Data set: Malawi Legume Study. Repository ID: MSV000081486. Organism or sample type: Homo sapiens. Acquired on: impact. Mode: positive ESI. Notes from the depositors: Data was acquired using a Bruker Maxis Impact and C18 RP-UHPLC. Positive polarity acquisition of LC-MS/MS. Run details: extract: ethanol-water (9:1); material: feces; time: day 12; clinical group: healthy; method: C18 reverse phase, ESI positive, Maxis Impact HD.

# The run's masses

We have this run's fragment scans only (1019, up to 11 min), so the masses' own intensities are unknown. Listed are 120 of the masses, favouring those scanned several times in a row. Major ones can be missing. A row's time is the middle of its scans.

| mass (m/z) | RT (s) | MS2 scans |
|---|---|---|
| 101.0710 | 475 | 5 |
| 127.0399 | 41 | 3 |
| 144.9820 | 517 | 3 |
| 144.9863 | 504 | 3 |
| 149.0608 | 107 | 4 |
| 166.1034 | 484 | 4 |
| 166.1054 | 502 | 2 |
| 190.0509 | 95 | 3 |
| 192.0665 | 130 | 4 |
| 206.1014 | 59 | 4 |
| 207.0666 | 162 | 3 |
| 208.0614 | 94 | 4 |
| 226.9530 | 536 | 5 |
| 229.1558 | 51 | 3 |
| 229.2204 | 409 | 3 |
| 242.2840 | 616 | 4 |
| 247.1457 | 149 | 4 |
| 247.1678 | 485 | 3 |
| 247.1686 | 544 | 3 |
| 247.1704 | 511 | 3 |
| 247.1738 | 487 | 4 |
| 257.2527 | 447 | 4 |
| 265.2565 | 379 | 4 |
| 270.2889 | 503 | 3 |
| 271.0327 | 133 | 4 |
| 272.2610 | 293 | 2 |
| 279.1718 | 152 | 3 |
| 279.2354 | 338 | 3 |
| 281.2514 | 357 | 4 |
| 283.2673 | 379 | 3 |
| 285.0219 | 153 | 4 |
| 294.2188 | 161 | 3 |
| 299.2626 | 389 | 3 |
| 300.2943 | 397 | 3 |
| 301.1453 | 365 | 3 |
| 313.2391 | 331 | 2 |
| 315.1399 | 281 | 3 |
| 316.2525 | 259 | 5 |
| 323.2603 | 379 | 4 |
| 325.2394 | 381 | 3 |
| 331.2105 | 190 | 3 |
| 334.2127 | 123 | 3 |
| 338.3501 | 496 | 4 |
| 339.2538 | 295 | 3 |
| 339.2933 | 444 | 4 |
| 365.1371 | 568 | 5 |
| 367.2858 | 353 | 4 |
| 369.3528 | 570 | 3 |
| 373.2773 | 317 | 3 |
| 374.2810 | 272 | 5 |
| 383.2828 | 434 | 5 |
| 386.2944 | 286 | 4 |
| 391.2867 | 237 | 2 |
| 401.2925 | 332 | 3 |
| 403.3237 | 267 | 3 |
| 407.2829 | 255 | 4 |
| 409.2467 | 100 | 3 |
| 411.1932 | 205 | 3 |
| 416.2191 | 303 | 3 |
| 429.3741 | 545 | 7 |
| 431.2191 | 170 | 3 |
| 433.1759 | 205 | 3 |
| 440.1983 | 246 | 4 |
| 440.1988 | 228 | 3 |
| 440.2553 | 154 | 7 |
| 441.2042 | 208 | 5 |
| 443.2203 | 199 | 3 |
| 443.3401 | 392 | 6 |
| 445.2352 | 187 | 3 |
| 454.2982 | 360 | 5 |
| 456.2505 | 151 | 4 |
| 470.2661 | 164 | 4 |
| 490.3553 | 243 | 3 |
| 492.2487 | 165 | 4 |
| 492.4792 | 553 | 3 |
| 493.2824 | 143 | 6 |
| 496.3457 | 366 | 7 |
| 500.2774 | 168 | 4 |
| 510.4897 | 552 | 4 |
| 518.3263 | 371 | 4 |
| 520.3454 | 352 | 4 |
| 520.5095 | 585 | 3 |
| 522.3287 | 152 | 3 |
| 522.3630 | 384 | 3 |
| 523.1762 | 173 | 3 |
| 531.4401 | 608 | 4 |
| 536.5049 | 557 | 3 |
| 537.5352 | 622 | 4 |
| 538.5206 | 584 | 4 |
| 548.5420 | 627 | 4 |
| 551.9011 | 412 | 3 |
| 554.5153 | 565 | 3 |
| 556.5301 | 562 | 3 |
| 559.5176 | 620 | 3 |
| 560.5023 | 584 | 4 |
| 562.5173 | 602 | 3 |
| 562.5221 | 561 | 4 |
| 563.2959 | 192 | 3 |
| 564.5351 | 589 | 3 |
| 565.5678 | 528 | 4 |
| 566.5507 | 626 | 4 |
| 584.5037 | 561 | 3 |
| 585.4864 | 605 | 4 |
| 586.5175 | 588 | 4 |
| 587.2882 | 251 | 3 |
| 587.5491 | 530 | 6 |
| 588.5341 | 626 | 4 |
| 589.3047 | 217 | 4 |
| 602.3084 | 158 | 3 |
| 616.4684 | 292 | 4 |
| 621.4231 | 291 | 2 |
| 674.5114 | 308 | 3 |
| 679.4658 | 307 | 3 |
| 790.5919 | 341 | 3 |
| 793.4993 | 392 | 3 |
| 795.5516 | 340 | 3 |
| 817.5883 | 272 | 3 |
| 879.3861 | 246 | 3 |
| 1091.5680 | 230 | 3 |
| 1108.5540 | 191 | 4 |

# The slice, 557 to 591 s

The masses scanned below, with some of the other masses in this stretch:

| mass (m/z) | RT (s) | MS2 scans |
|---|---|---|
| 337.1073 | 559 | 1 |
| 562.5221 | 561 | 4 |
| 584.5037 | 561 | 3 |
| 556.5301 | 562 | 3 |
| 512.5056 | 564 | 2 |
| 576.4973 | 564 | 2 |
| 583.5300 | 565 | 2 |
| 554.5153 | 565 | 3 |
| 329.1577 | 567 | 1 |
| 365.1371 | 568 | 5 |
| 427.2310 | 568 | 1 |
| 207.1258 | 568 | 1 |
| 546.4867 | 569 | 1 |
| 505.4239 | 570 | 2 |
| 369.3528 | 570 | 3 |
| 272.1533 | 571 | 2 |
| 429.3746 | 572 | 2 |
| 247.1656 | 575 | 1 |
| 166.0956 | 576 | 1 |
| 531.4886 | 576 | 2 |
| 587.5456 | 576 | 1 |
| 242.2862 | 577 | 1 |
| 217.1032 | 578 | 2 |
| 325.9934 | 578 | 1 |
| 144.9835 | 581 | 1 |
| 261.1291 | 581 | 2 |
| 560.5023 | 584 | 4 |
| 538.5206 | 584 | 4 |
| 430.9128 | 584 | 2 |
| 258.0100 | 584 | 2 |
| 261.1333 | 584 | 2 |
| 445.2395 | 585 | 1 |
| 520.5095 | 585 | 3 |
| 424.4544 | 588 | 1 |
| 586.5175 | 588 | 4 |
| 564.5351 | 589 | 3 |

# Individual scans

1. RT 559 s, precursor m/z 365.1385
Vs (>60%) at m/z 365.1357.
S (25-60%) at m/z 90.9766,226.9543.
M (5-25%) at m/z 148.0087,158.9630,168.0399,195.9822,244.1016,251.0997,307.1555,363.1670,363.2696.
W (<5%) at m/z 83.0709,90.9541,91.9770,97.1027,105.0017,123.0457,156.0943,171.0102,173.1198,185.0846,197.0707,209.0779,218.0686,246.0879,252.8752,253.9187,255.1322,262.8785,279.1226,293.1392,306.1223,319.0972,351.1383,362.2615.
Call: Ion formula probably C20H22NaO5+. This scan alone may not settle the call.

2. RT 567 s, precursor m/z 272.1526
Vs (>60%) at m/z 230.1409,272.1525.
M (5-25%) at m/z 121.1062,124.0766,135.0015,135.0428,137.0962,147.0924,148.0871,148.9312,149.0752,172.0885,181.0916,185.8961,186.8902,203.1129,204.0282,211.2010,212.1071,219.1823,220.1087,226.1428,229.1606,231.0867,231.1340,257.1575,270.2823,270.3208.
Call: Mass differences fit C2H2O to 230.1409. Low-mass fragments fit 124.0766 C7H10NO+.

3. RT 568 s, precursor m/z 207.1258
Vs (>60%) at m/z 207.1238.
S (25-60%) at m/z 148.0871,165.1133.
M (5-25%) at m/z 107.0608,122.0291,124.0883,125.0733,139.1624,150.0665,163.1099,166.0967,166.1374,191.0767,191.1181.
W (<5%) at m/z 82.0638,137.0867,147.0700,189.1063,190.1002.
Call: Composition C10H15N4O+; not identified further. (p = 0.92).
Peak assignments: m/z 207.1238 C10H15N4O+ (precursor); m/z 166.0967 C8H12N3O+ (C2H3N lost); m/z 165.1133 C8H13N4+ (C2H2O lost); m/z 150.0665 C7H8N3O+ (C3H7N lost); m/z 148.0871 C8H10N3+ (C2H5NO lost); m/z 107.0608 C6H7N2+

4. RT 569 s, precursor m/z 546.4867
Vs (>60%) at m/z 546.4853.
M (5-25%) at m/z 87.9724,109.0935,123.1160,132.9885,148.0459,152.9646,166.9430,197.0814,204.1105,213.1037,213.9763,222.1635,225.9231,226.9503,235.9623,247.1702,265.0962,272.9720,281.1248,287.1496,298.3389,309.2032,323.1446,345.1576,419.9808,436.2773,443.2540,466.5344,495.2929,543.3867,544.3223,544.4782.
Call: Composition C33H65NNaO3+; not identified further. This ion alone may not settle the call.

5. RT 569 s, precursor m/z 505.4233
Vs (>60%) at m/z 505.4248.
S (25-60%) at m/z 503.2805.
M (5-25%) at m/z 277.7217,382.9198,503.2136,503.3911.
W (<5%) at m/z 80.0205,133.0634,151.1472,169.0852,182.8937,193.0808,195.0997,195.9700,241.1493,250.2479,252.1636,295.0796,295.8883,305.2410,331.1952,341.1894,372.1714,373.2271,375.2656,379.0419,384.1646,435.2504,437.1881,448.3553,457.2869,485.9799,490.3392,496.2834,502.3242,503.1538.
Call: Ion formula probably C30H58NaO4+. This ion alone may not settle the call.

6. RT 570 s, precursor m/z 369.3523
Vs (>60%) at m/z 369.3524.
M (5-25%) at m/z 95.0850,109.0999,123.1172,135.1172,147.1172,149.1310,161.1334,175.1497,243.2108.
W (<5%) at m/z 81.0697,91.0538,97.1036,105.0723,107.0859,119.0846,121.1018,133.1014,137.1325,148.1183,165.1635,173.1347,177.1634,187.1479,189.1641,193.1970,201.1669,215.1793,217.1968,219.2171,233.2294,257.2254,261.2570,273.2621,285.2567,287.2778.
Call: Composition C27H45+; not identified further. (p = 1.00).
Peak assignments: m/z 369.3524 C27H45+ (precursor); m/z 285.2567 C21H33+ (C6H12 lost); m/z 261.2570 C19H33+; m/z 257.2254 C19H29+; m/z 243.2108 C18H27+; m/z 217.1968 C16H25+; m/z 215.1793 C16H23+; m/z 189.1641 C14H21+; m/z 187.1479 C14H19+; m/z 177.1634 C13H21+; m/z 165.1635 C12H21+; m/z 161.1334 C12H17+; m/z 147.1172 C11H15+; m/z 137.1325 C10H17+; m/z 135.1172 C10H15+; m/z 133.1014 C10H13+; m/z 123.1172 C9H15+; m/z 121.1018 C9H13+; m/z 119.0846 C9H11+; m/z 107.0859 C8H11+; m/z 95.0850 C7H11+; m/z 91.0538 C7H7+; m/z 81.0697 C6H9+

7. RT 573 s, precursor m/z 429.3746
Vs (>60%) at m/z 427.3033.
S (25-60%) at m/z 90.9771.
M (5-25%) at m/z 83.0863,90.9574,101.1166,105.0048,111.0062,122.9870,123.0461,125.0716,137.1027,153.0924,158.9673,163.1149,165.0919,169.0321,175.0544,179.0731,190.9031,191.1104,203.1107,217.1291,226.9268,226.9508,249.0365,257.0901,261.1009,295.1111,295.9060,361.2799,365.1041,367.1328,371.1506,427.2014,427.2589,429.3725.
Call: Composition C29H49O2+; not identified further. This scan alone may not settle the call. Some main peaks are unassigned, so the spectrum may be mixed.

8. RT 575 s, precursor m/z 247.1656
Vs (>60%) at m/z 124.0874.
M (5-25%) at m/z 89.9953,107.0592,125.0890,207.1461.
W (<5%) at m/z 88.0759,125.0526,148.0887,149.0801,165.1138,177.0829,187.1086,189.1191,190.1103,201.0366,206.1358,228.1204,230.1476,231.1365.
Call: Ion formula probably C12H19N6+. This scan alone may not settle the call. (p = 0.74).
Peak assignments: m/z 231.1365 C11H15N6+ (CH4 lost); m/z 165.1138 C8H13N4+ (C4H6N2 lost); m/z 124.0874 C6H10N3+; m/z 107.0592 C6H7N2+

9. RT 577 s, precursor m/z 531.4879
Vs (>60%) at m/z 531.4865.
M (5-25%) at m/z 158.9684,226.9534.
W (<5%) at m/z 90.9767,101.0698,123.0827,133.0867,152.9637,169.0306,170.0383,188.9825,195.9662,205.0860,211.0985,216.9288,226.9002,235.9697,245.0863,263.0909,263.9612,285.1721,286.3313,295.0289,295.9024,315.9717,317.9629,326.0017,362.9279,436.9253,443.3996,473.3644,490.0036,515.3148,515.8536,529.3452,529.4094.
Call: Composition C32H64N2NaO2+; not identified further. This ion alone may not settle the call.

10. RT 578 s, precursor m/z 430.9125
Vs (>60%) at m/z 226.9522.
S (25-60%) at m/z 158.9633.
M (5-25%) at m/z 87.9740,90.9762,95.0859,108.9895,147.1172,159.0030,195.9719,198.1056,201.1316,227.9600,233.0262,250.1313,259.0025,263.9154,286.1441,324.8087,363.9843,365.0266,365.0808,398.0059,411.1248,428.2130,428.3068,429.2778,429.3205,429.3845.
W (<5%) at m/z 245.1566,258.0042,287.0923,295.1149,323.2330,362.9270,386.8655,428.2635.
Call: Likely salt cluster ion. This scan alone may not settle the call. (p = 0.74)

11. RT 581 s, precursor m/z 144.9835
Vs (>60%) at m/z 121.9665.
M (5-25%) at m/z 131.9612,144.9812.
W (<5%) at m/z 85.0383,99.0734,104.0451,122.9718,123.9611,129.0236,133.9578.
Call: Ion formula probably C5H2N2NaS+. This scan alone may not settle the call. Some main peaks are unassigned, so the spectrum may be mixed.

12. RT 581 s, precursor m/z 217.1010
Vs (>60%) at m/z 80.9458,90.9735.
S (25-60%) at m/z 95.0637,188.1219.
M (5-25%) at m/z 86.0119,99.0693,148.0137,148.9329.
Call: Likely inorganic or metal-containing ion. This scan alone may not settle the call. (p = 0.67)

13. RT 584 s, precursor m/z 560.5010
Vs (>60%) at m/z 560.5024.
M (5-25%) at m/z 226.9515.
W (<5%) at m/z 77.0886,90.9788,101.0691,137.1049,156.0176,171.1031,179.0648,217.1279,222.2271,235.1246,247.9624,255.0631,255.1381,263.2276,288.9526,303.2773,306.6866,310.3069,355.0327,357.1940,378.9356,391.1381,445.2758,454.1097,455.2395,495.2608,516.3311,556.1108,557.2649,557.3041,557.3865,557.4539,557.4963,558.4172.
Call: Ion formula probably C36H66NO3+. This scan alone may not settle the call.

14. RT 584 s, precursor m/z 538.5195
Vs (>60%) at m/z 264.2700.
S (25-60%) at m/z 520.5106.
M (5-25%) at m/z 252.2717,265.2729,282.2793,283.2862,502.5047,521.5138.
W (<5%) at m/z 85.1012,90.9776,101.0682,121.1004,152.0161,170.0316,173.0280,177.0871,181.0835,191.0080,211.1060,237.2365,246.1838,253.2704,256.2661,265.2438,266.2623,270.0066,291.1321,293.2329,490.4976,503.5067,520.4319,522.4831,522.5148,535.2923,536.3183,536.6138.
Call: ceramide; Cer 18:1;O2/16:0; C34H67NO3; [M+H]+. Double-bond positions are not determined.
Peak assignments: m/z 520.5106 C34H66NO2+ (H2O lost); m/z 282.2793 C18H36NO+; m/z 264.2700 C18H34N+

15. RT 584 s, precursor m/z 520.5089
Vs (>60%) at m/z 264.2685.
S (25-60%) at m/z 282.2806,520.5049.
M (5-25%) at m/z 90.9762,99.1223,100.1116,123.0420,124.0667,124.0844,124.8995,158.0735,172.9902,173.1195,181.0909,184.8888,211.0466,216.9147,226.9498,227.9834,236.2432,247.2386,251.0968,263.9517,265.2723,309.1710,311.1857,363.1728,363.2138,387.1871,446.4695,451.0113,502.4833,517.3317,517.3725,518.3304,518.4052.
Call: Appears at about the same time as scan 14, and together they fit one molecule, C34H67NO3, as [M+H]+ there and [M+H-H2O]+ here. So this ion is probably C34H66NO2+.

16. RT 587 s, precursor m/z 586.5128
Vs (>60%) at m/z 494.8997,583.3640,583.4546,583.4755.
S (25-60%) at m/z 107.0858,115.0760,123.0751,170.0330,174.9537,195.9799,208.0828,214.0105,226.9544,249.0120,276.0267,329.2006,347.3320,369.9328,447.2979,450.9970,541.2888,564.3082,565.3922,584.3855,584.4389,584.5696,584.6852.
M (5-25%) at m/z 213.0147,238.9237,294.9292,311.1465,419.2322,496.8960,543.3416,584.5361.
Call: Ion formula probably C36H69NNaO3+. This ion alone may not settle the call. Some main peaks are unassigned, so the spectrum may be mixed.

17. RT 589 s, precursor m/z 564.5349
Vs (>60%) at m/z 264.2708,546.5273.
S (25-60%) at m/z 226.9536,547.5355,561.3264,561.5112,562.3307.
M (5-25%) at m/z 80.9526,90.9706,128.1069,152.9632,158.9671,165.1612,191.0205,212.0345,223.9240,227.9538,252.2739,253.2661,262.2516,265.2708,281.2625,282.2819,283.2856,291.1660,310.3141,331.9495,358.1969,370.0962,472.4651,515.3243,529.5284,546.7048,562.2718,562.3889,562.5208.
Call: Fragments are those of a ceramide. Mass fits Cer 18:1;O2/18:1, C36H69NO3, as [M+H]+.
Peak assignments: m/z 546.5273 C36H68NO2+ (H2O lost); m/z 264.2708 C18H34N+; m/z 262.2516 C18H32N+; m/z 128.1069 C7H14NO+

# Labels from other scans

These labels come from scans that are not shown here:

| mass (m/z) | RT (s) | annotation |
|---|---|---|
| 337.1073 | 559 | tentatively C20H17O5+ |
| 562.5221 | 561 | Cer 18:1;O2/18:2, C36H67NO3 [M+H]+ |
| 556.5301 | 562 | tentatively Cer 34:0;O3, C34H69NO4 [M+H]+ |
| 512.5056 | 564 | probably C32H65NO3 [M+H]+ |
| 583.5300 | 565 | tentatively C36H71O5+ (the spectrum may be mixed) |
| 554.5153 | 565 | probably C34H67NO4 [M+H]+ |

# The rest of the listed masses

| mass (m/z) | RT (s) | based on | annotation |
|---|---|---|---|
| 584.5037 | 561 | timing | probably [M+Na]+ of the molecule that gives 562.5221 (Cer 18:1;O2/18:2) |
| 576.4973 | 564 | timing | probably [M+Na]+ of the molecule that gives 554.5153 (C34H67NO4) |
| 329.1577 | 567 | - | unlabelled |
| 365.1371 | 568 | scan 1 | tentatively C20H22NaO5+ |
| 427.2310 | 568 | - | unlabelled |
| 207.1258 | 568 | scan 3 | C10H15N4O+ |
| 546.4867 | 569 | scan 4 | probably C33H65NNaO3+ |
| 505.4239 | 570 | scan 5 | tentatively C30H58NaO4+ |
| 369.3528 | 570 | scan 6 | C27H45+ |
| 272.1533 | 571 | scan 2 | unlabelled |
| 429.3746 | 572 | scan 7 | probably C29H49O2+ (the spectrum may be mixed) |
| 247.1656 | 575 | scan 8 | tentatively C12H19N6+ |
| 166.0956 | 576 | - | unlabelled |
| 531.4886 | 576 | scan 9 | probably C32H64N2NaO2+ |
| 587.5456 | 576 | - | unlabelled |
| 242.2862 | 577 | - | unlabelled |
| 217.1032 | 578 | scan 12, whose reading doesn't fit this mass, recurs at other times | unlabelled (perhaps background, or a peak's tail) |
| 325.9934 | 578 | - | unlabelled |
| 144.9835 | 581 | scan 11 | tentatively C5H2N2NaS+ (the spectrum may be mixed) |
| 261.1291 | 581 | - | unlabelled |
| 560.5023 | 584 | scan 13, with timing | tentatively C36H66NO3+, though it may just be [M+Na]+ of the molecule that gives 538.5206 (Cer 18:1;O2/16:0) |
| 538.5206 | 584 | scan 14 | Cer 18:1;O2/16:0, C34H67NO3 [M+H]+ |
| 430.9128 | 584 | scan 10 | probably a salt cluster ion |
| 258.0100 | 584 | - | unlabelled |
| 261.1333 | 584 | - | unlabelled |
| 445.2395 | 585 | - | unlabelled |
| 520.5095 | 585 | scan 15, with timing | probably [M+H-H2O]+ of the molecule that gives 538.5206 (Cer 18:1;O2/16:0) |
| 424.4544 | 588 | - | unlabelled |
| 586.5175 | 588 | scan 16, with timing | probably [M+Na]+ of the molecule that gives 564.5351 (Cer 18:1;O2/18:1) |
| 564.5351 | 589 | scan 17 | Cer 18:1;O2/18:1, C36H69NO3 [M+H]+ |

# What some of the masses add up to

- At 561 s, 2 masses probably come from one molecule, Cer 18:1;O2/18:2 (C36H67NO3): 562.5221 [M+H]+ and 584.5037 [M+Na]+.
- At 565 s, 2 masses probably come from one molecule, C34H67NO4: 554.5153 [M+H]+ and 576.4973 [M+Na]+.
- At 584 s, 2 masses probably come from one molecule, Cer 18:1;O2/16:0 (C34H67NO3): 538.5206 [M+H]+ and 520.5095 [M+H-H2O]+.
- At 589 s, 2 masses probably come from one molecule, Cer 18:1;O2/18:1 (C36H69NO3): 564.5351 [M+H]+ and 586.5175 [M+Na]+.